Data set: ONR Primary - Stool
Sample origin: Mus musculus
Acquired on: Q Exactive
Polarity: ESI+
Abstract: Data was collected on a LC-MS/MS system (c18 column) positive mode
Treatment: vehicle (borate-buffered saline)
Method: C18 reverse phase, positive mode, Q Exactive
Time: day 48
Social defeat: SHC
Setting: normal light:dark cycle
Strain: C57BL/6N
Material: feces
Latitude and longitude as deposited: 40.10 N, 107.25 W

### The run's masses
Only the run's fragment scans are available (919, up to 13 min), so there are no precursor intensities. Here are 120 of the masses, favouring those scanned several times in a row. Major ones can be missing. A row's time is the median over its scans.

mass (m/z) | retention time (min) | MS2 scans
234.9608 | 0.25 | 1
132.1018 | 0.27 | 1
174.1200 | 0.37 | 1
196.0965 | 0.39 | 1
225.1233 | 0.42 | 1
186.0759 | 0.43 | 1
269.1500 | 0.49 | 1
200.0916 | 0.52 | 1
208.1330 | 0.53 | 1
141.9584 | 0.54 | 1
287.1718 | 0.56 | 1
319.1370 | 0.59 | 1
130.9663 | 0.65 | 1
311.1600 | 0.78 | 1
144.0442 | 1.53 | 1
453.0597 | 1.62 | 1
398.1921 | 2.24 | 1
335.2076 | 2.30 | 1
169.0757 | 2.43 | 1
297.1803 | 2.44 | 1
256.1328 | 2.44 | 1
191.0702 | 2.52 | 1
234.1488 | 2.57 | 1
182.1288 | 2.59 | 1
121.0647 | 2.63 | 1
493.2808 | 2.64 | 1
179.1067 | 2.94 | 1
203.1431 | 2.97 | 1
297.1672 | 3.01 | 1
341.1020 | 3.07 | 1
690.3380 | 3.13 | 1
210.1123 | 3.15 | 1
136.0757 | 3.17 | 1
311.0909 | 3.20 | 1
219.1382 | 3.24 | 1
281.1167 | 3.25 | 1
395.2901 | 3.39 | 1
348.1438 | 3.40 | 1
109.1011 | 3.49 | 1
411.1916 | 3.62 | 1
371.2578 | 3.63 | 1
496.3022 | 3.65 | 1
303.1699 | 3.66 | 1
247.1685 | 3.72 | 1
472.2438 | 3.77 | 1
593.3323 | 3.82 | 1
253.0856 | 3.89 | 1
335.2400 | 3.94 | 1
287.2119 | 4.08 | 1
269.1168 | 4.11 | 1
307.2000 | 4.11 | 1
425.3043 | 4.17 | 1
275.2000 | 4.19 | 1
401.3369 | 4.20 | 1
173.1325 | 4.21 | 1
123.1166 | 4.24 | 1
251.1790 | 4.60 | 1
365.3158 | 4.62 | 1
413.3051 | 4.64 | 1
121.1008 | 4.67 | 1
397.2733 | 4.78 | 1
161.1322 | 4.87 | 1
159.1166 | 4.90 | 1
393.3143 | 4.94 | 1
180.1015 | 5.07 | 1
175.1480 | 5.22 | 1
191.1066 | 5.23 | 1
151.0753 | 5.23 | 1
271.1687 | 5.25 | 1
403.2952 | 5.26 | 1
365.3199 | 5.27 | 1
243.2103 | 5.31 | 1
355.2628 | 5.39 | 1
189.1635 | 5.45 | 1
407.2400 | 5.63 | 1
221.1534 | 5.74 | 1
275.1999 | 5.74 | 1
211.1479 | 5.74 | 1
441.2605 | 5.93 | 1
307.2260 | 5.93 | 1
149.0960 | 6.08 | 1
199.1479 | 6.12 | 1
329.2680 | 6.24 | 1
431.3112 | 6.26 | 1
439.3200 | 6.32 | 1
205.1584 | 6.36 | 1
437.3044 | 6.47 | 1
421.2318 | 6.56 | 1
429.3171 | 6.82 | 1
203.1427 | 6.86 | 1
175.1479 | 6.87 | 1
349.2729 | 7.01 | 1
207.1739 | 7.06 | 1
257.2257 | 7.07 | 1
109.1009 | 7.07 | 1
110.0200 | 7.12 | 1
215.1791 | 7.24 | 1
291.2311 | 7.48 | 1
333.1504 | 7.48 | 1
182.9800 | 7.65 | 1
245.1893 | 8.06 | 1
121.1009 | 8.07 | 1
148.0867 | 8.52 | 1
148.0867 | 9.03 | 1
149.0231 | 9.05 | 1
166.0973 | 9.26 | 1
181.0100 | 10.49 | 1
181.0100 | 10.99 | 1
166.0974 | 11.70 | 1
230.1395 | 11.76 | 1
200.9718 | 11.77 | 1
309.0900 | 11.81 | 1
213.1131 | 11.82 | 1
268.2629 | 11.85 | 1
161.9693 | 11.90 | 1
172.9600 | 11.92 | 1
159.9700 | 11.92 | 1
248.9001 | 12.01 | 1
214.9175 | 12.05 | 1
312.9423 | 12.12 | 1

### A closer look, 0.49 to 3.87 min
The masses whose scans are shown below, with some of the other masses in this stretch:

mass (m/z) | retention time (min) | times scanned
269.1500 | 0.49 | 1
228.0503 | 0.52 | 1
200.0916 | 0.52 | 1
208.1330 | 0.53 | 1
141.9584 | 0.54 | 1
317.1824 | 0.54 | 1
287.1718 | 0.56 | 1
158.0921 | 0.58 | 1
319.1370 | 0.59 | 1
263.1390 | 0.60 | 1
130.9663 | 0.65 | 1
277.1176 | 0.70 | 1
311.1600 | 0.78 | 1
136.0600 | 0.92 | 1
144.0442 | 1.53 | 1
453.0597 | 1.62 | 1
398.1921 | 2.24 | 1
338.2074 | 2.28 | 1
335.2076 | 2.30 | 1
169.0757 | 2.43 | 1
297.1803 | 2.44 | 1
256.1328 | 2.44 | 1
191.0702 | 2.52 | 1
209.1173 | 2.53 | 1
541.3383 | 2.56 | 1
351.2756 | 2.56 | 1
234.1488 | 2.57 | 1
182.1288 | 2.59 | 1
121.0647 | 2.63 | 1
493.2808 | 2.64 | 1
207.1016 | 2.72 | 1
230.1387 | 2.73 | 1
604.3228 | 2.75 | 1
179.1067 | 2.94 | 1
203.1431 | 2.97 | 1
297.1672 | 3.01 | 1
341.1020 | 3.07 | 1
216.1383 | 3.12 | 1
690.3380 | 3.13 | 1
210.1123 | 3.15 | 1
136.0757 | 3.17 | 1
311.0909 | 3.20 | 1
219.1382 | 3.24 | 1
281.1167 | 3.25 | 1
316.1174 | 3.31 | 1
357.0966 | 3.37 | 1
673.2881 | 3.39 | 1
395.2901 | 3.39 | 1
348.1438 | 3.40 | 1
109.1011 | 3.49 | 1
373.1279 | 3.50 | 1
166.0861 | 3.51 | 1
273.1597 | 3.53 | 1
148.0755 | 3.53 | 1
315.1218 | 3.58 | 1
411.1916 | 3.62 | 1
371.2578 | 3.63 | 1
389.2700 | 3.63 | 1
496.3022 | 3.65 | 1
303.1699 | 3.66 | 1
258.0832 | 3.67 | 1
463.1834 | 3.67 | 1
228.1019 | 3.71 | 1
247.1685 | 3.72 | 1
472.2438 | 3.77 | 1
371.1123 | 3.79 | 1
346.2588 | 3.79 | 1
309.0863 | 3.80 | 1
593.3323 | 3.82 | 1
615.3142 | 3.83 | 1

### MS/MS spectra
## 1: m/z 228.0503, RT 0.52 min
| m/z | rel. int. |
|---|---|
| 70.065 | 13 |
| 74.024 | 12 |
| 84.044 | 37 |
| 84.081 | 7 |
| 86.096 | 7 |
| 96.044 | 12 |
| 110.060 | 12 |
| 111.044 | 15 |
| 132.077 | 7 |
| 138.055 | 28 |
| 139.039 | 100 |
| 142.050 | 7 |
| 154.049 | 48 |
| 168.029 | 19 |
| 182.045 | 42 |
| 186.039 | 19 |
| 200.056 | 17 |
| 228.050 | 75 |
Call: The ion is C9H10NO6+.
Assigned peaks:
- 228.050 C9H10NO6+ (precursor)
- 200.056 C8H10NO5+
- 186.039 C7H8NO5+
- 182.045 C8H8NO4+
- 168.029 C7H6NO4+
- 154.049 C7H8NO3+
- 142.050 C6H8NO3+
- 139.039 C7H7O3+
- 138.055 C7H8NO2+
- 111.044 C6H7O2+
- 110.060 C6H8NO+
- 96.044 C5H6NO+
- 84.044 C4H6NO+
- 74.024 C2H4NO2+

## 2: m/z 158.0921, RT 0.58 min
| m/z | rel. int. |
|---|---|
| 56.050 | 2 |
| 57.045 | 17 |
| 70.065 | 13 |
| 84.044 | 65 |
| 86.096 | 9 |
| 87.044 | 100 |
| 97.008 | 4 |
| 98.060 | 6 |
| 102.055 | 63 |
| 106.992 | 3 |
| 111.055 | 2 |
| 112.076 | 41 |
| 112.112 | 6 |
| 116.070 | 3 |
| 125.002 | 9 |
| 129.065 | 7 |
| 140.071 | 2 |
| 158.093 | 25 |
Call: The ion is C6H12N3O2+.
Assigned peaks:
- 158.093 C6H12N3O2+ (precursor)
- 129.065 C5H9N2O2+
- 102.055 C4H8NO2+
- 98.060 C5H8NO+
- 87.044 C4H7O2+
- 86.096 C5H12N+
- 84.044 C4H6NO+
- 70.065 C4H8N+
- 57.045 C2H5N2+

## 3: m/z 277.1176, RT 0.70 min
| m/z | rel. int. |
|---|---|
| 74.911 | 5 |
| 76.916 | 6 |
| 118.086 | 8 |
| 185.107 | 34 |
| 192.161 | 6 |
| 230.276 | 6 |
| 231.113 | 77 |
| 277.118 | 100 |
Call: C14H17N2O4+; most likely C14H16N2O4 as [M+H]+. No structure assigned.
Assigned peaks:
- 277.118 C14H17N2O4+ (precursor)
- 231.113 C13H15N2O2+
- 185.107 C12H13N2+
- 118.086 C5H12NO2+

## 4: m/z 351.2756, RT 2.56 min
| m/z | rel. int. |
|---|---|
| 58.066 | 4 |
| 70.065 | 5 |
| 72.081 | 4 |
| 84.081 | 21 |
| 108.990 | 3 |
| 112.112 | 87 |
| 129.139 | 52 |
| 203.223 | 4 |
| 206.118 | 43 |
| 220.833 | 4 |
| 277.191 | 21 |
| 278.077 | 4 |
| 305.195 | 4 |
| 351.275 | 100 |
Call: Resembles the [M+H-H2O]+ spectrum of FA 8:2;O amide of spermine (m/z 323.2805); the precursor differs by +CO. (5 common, 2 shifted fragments) That gives C19H35N4O2+. The link is tentative.
Assigned peaks:
- 351.275 C19H35N4O2+ (precursor)
- 277.191 C16H25N2O2+
- 206.118 C12H16NO2+
- 129.139 C7H17N2+
- 112.112 C7H14N+
- 84.081 C5H10N+
- 72.081 C4H10N+
- 58.066 C3H8N+

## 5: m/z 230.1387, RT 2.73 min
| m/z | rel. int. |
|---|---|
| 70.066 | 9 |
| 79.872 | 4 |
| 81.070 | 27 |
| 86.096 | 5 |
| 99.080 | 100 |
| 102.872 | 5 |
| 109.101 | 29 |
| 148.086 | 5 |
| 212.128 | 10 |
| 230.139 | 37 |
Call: The ion is C11H20NO4+. Likely class: Carboxylic acids and derivatives.
Assigned peaks:
- 230.139 C11H20NO4+ (precursor)
- 212.128 C11H18NO3+
- 109.101 C8H13+
- 99.080 C6H11O+
- 86.096 C5H12N+
- 81.070 C6H9+
- 70.066 C4H8N+

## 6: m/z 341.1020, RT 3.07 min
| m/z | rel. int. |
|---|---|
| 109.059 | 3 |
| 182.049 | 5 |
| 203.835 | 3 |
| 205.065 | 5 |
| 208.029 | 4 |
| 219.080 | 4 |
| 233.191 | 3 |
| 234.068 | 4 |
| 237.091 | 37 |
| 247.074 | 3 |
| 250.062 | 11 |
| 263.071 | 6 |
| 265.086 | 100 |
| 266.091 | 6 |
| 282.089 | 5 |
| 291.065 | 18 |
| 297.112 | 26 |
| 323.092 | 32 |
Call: C19H17O6+; most likely C19H16O6 as [M+H]+. No structure assigned.
Assigned peaks:
- 323.092 C19H15O5+
- 297.112 C18H17O4+
- 291.065 C18H11O4+
- 265.086 C17H13O3+
- 263.071 C17H11O3+
- 250.062 C16H10O3+•
- 237.091 C16H13O2+
- 205.065 C15H9O+

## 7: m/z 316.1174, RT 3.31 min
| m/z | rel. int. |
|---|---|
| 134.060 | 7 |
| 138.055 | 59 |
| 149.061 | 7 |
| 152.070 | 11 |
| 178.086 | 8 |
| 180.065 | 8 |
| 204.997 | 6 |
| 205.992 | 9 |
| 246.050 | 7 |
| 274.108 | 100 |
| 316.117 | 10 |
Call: C17H18NO5+; most likely C17H17NO5 as [M+H]+. No structure assigned.
Assigned peaks:
- 316.117 C17H18NO5+ (precursor)
- 274.108 C15H16NO4+
- 180.065 C9H10NO3+
- 178.086 C10H12NO2+
- 152.070 C8H10NO2+
- 149.061 C9H9O2+
- 138.055 C7H8NO2+
- 134.060 C8H8NO+

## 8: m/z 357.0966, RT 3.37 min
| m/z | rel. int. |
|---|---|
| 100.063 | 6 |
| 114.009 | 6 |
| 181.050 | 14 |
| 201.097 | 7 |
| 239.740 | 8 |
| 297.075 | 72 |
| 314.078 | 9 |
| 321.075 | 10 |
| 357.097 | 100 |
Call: The ion is C19H17O7+.
Assigned peaks:
- 357.097 C19H17O7+ (precursor)
- 321.075 C19H13O5+
- 314.078 C17H14O6+•
- 297.075 C17H13O5+
- 181.050 C9H9O4+

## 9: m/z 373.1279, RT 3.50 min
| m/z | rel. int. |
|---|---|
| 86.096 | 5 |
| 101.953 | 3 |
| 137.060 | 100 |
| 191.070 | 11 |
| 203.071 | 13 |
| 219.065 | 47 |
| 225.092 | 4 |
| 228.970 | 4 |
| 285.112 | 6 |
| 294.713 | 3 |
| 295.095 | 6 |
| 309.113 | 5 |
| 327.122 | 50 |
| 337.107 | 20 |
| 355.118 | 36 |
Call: C20H21O7+; most likely C20H20O7 as [M+H]+. No structure assigned.
Assigned peaks:
- 355.118 C20H19O6+
- 337.107 C20H17O5+
- 327.122 C19H19O5+
- 309.113 C19H17O4+
- 285.112 C17H17O4+
- 219.065 C12H11O4+
- 203.071 C12H11O3+
- 191.070 C11H11O3+
- 137.060 C8H9O2+

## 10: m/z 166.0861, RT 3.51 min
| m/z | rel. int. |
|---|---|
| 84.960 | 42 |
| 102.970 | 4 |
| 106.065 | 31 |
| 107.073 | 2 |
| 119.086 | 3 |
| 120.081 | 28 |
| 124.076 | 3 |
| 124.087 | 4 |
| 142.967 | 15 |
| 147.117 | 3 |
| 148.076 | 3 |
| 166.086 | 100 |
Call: C9H12NO2+; most likely C9H11NO2 as [M+H]+. No structure assigned.
Assigned peaks:
- 166.086 C9H12NO2+ (precursor)
- 148.076 C9H10NO+
- 124.076 C7H10NO+
- 120.081 C8H10N+
- 106.065 C7H8N+
Chance of each structure for C9H11NO2 [M+H]+:
- 3-(4-Aminophenyl)propionic acid, Nc1ccc(CCC(=O)O)cc1 42%
- 3-(3-aminophenyl)propanoic acid, Nc1cccc(CCC(=O)O)c1 3%
- not listed 55%

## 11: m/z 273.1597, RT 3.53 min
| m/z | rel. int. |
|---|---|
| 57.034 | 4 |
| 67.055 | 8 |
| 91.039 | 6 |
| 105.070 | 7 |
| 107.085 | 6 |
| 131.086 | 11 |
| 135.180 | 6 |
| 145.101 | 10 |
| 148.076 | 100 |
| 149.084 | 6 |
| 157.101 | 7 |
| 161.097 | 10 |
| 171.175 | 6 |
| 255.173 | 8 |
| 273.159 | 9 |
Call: Ion formula probably C16H21N2O2+. A better scan would help confirm this.
Assigned peaks:
- 273.159 C16H21N2O2+ (precursor)
- 161.097 C11H13O+
- 157.101 C12H13+
- 148.076 C9H10NO+
- 145.101 C11H13+
- 131.086 C10H11+
- 107.085 C8H11+
- 105.070 C8H9+
- 67.055 C5H7+
- 57.034 C3H5O+

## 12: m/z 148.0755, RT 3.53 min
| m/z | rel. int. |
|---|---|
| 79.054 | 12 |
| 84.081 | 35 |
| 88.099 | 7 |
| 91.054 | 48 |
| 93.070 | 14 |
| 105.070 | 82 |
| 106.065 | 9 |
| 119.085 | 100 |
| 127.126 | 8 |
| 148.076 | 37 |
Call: The ion is C9H10NO+.
Assigned peaks:
- 148.076 C9H10NO+ (precursor)
- 106.065 C7H8N+
- 105.070 C8H9+
- 93.070 C7H9+
- 91.054 C7H7+
- 79.054 C6H7+

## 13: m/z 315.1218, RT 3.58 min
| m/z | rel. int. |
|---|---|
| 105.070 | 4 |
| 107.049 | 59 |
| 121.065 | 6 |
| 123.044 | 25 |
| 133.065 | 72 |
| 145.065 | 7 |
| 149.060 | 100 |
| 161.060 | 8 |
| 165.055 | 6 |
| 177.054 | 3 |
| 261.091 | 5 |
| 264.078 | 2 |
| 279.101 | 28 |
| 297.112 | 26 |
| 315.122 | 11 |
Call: C18H19O5+; most likely C18H18O5 as [M+H]+. No structure assigned.
Assigned peaks:
- 315.122 C18H19O5+ (precursor)
- 297.112 C18H17O4+
- 279.101 C18H15O3+
- 261.091 C18H13O2+
- 165.055 C9H9O3+
- 161.060 C10H9O2+
- 149.060 C9H9O2+
- 145.065 C10H9O+
- 133.065 C9H9O+
- 123.044 C7H7O2+
- 121.065 C8H9O+
- 107.049 C7H7O+
- 105.070 C8H9+
Chance of each structure for C18H18O5 [M+H]+:
- 5-Hydroxyenterolactone, O=C1OCC(Cc2cccc(O)c2)C1Cc1cc(O)cc(O)c1 26%
- 4'-Hydroxyenterolactone, O=C1OCC(Cc2ccc(O)c(O)c2)C1Cc1cccc(O)c1 10%
- 4-Hydroxyenterolactone, O=C1OCC(Cc2cccc(O)c2)C1Cc1ccc(O)c(O)c1 8%
- 6'-Hydroxyenterolactone, O=C1OCC(Cc2cc(O)ccc2O)C1Cc1cccc(O)c1 4%
- 6-Hydroxyenterolactone, O=C1OCC(Cc2cccc(O)c2)C1Cc1cc(O)ccc1O 4%
- not listed 48%

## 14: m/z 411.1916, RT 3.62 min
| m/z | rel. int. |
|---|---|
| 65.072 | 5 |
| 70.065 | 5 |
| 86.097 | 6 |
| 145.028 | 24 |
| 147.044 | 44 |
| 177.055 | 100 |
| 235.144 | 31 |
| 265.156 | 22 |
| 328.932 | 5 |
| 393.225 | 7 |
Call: Likely COc1cc(C=CC(=O)NCCCCNC(=O)C=Cc2ccc(O)cc2)ccc1O (C23H26N2O5, [M+H]+). Likely class: Cinnamic acids and derivatives.
Assigned peaks:
- 265.156 C14H21N2O3+
- 235.144 C13H19N2O2+ (piece *NCCCCNC(=O)C=Cc1ccc(O)cc1)
- 177.055 C10H9O3+ feruloyl acylium
- 147.044 C9H7O2+ coumaroyl acylium
- 145.028 C9H5O2+
- 86.097 C5H12N+
- 70.065 C4H8N+
Chance of each structure for C23H26N2O5 [M+H]+:
- COc1cc(C=CC(=O)NCCCCNC(=O)C=Cc2ccc(O)cc2)ccc1O 71%
- Coumaroyl feruloylputrescine, COc1cc(C=CC(=O)N(CCCCN)C(=O)C=Cc2ccc(O)cc2)ccc1O 4%
- not listed 25%

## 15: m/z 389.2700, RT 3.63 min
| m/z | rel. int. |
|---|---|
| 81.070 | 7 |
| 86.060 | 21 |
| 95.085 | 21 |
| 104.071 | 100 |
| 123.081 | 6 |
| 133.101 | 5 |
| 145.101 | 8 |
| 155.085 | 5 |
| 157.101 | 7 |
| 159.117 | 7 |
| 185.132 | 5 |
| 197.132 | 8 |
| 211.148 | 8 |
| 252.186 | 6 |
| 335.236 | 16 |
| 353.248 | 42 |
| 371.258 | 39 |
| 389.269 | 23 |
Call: Ion formula probably C24H37O4+. A better scan would help confirm this.

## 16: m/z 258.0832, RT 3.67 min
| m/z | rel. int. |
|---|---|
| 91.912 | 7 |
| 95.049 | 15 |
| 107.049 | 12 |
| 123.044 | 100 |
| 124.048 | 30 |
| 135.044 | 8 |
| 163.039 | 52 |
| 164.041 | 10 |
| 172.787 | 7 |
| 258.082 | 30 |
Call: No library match. No confident formula. Low-mass fragments fit 123.044 C7H7O2+, 107.049 C7H7O+, 95.049 C6H7O+.

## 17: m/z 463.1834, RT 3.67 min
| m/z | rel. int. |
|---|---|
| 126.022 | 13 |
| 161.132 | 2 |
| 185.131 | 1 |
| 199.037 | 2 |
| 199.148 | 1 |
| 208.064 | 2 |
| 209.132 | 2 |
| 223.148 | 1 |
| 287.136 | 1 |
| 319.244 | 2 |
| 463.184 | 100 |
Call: [M+Na]+ of C24H28N2O6; best candidate, uncertain: Diferuloyl putrescine, COc1cc(C=CC(=O)NCCCCNC(=O)C=Cc2ccc(O)c(OC)c2)ccc1O. Another ion of the same compound would help confirm this.
Assigned peaks:
- 463.184 C24H28N2NaO6+ (precursor)
- 287.136 C14H20N2NaO3+
- 223.148 C17H19+
- 209.132 C16H17+
- 199.148 C15H19+
- 199.037 C10H8NaO3+
- 161.132 C12H17+

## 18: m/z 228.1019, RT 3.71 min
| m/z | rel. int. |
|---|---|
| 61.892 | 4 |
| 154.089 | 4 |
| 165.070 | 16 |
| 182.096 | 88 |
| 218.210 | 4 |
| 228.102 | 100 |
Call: C14H14NO2+; most likely C14H13NO2 as [M+H]+. No structure assigned.
Assigned peaks:
- 228.102 C14H14NO2+ (precursor)
- 182.096 C13H12N+
- 165.070 C13H9+
Chance of each structure for C14H13NO2 [M+H]+:
- 2-[4-(3-aminophenyl)phenyl]acetic acid, Nc1cccc(-c2ccc(CC(=O)O)cc2)c1 11%
- 2-[3-(4-aminophenyl)phenyl]acetic acid, Nc1ccc(-c2cccc(CC(=O)O)c2)cc1 4%
- 2-[3-(3-aminophenyl)phenyl]acetic acid, Nc1cccc(-c2cccc(CC(=O)O)c2)c1 3%
- not listed 82%

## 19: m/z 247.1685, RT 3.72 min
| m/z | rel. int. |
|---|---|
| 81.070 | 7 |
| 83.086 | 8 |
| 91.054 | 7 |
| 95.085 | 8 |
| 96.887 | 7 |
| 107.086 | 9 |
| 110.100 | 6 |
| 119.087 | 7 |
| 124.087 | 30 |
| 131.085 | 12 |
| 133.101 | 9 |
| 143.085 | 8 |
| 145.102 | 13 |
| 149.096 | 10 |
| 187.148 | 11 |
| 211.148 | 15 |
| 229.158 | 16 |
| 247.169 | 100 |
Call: Ion formula probably C16H23O2+.
Assigned peaks:
- 247.169 C16H23O2+ (precursor)
- 229.158 C16H21O+
- 211.148 C16H19+
- 187.148 C14H19+
- 149.096 C10H13O+
- 145.102 C11H13+
- 143.085 C11H11+
- 133.101 C10H13+
- 131.085 C10H11+
- 107.086 C8H11+
- 95.085 C7H11+
- 91.054 C7H7+
- 83.086 C6H11+
- 81.070 C6H9+

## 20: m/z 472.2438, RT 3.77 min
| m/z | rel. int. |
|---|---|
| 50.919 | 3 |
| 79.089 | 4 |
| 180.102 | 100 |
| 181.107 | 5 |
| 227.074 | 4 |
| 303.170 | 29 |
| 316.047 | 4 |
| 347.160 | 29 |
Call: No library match. Tentative formulas, best first: C25H34N3O6+, score 0.43.

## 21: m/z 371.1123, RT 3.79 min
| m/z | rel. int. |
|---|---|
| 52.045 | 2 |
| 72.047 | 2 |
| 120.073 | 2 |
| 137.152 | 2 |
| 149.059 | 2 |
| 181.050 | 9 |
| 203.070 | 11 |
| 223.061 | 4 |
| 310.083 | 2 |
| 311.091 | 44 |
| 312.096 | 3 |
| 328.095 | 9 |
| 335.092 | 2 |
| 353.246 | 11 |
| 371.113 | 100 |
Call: The ion is C20H19O7+.
Assigned peaks:
- 371.113 C20H19O7+ (precursor)
- 335.092 C20H15O5+
- 328.095 C18H16O6+•
- 311.091 C18H15O5+
- 223.061 C11H11O5+
- 203.070 C12H11O3+
- 181.050 C9H9O4+
- 149.059 C9H9O2+

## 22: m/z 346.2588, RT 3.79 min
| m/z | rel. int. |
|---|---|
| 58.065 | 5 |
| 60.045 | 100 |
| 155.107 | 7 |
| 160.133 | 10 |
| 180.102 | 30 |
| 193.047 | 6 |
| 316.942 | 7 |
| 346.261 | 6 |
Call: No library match. Tentative formulas, best first: C18H36NO5+, score 0.86. Assuming C18H36NO5+: peaks explained: 180.102 C10H14NO2+, 160.133 C8H18NO2+, 155.107 C9H15O2+, 60.045 C2H6NO+, 58.065 C3H8N+.

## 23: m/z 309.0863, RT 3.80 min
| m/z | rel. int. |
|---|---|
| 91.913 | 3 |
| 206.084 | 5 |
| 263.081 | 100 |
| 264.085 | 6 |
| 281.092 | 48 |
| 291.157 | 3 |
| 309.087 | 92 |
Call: Likely Flazin, O=C(O)c1cc2c([nH]c3ccccc32)c(-c2ccc(CO)o2)n1 (C17H12N2O4, [M+H]+).
Assigned peaks:
- 309.087 C17H13N2O4+ (precursor)
- 281.092 C16H13N2O3+
- 263.081 C16H11N2O2+
Chance of each structure for C17H12N2O4 [M+H]+:
- Flazin, O=C(O)c1cc2c([nH]c3ccccc32)c(-c2ccc(CO)o2)n1 76%
- not listed 24%

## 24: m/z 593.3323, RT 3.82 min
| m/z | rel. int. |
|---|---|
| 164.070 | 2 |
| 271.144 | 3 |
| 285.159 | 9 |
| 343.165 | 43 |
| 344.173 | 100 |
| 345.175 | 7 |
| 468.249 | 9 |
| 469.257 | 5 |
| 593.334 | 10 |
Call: C33H45N4O6+; most likely C33H44N4O6 as [M+H]+. No structure assigned.
Assigned peaks:
- 593.334 C33H45N4O6+ (precursor)
- 468.249 C26H34N3O5+
- 344.173 C19H24N2O4+•
- 343.165 C19H23N2O4+
- 285.159 C17H21N2O2+
Chance of each structure for C33H44N4O6 [M+H]+:
- CCC1=C(C)C(Cc2[nH]c(C=C3N=C(CC4NC(=O)C(C)C4CC)C(C)=C3CCC(=O)O)c(CCC(=O)O)c2C)NC1=O (in silico) 16%
- not listed 84%

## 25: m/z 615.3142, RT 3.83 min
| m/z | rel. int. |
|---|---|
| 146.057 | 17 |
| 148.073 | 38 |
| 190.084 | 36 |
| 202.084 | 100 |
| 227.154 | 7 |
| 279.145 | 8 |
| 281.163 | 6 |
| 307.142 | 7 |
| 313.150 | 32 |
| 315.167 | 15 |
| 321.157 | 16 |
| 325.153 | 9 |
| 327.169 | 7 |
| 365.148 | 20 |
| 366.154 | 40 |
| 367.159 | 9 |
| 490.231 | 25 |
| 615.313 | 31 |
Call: Elutes with scan 24, and together they fit one molecule, C33H44N4O6, as [M+H]+ there and [M+Na]+ here. [M+Na]+ of C33H44N4O6; best candidate, uncertain: Urobilinogen, CCC1=C(C)C(Cc2[nH]c(Cc3[nH]c(CC4NC(=O)C(C)=C4CC)c(C)c3CCC(=O)O)c(CCC(=O)O)c2C)NC1=O. Likely class: Tetrapyrroles and derivatives.
Assigned peaks:
- 615.313 C33H44N4NaO6+ (precursor)
- 490.231 C26H33N3NaO5+
- 365.148 C19H22N2NaO4+
- 327.169 C17H24N2NaO3+
- 325.153 C17H22N2NaO3+
- 321.157 C18H22N2NaO2+
- 313.150 C13H21N4O5+
- 307.142 C17H20N2NaO2+
- 281.163 C16H22N2NaO+
- 279.145 C13H19N4O3+
- 227.154 C15H19N2+
- 202.084 C10H13NNaO2+
- 190.084 C9H13NNaO2+
- 148.073 C7H11NNaO+
- 146.057 C7H9NNaO+
Chance of each structure for C33H44N4O6 [M+Na]+:
- Urobilinogen, CCC1=C(C)C(Cc2[nH]c(Cc3[nH]c(CC4NC(=O)C(C)=C4CC)c(C)c3CCC(=O)O)c(CCC(=O)O)c2C)NC1=O 63%
- CCC1=C(C)C(Cc2[nH]c(Cc3[nH]c(CC4NC(=O)C(CC)=C4C)c(C)c3CCC(=O)O)c(CCC(=O)O)c2C)NC1=O 4%
- not listed 33%

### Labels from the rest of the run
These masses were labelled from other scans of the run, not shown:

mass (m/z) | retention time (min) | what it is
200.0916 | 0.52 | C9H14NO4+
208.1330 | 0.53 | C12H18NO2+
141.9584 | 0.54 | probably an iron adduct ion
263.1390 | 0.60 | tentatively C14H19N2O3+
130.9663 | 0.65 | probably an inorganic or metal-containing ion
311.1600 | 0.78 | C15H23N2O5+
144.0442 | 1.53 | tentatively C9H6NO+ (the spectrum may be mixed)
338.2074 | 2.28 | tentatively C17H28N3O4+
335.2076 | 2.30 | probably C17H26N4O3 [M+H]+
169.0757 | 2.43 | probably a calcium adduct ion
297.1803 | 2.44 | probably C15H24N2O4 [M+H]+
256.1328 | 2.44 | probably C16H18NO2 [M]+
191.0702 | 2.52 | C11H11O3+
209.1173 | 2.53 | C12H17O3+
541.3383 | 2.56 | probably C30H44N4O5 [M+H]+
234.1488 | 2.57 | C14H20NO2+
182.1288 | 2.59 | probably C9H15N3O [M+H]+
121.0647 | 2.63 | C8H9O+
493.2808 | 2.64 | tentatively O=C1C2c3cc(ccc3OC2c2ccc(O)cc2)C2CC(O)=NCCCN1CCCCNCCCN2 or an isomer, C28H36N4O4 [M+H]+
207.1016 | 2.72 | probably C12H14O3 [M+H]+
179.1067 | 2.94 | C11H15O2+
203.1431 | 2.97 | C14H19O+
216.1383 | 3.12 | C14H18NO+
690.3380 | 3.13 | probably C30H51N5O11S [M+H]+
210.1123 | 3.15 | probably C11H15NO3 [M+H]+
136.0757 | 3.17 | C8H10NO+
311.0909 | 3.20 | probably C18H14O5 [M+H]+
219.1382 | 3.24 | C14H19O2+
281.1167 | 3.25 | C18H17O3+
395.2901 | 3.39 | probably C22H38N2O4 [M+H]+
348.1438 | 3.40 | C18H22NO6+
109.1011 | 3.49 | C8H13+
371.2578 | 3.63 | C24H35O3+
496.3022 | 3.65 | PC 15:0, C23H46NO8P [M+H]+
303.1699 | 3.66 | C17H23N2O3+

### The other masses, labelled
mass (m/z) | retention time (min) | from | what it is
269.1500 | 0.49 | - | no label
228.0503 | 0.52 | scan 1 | C9H10NO6+
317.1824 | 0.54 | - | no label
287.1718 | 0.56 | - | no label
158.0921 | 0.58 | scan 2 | C6H12N3O2+
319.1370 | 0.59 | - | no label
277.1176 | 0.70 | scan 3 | probably C14H16N2O4 [M+H]+
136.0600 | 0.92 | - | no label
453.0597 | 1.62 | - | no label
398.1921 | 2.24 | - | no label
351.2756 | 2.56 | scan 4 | C19H35N4O2+
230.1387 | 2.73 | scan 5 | C11H20NO4+
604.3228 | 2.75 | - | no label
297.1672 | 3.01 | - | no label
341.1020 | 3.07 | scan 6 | probably C19H16O6 [M+H]+
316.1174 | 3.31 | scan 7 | probably C17H17NO5 [M+H]+
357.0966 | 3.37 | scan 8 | C19H17O7+
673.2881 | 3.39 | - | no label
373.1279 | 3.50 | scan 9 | probably C20H20O7 [M+H]+
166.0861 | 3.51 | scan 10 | probably C9H11NO2 [M+H]+
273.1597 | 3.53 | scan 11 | tentatively C16H21N2O2+
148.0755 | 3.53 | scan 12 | C9H10NO+
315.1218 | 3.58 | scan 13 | probably C18H18O5 [M+H]+
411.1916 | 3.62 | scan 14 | likely COc1cc(C=CC(=O)NCCCCNC(=O)C=Cc2ccc(O)cc2)ccc1O, C23H26N2O5 [M+H]+
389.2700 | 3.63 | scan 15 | tentatively C24H37O4+
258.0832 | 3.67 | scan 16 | no label
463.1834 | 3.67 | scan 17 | tentatively Diferuloyl putrescine, C24H28N2O6 [M+Na]+
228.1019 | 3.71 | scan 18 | probably C14H13NO2 [M+H]+
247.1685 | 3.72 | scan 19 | tentatively C16H23O2+
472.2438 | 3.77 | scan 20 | no label
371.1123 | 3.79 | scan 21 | C20H19O7+
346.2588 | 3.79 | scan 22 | no label
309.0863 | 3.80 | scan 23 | likely Flazin, C17H12N2O4 [M+H]+
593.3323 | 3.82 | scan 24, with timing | probably [M+H]+ of the molecule that gives 615.3142 (tentatively Urobilinogen)
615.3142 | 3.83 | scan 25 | tentatively Urobilinogen, C33H44N4O6 [M+Na]+

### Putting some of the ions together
- At 3.83 min, 2 masses probably come from one molecule, tentatively Urobilinogen (C33H44N4O6): 615.3142 [M+Na]+ and 593.3323 [M+H]+.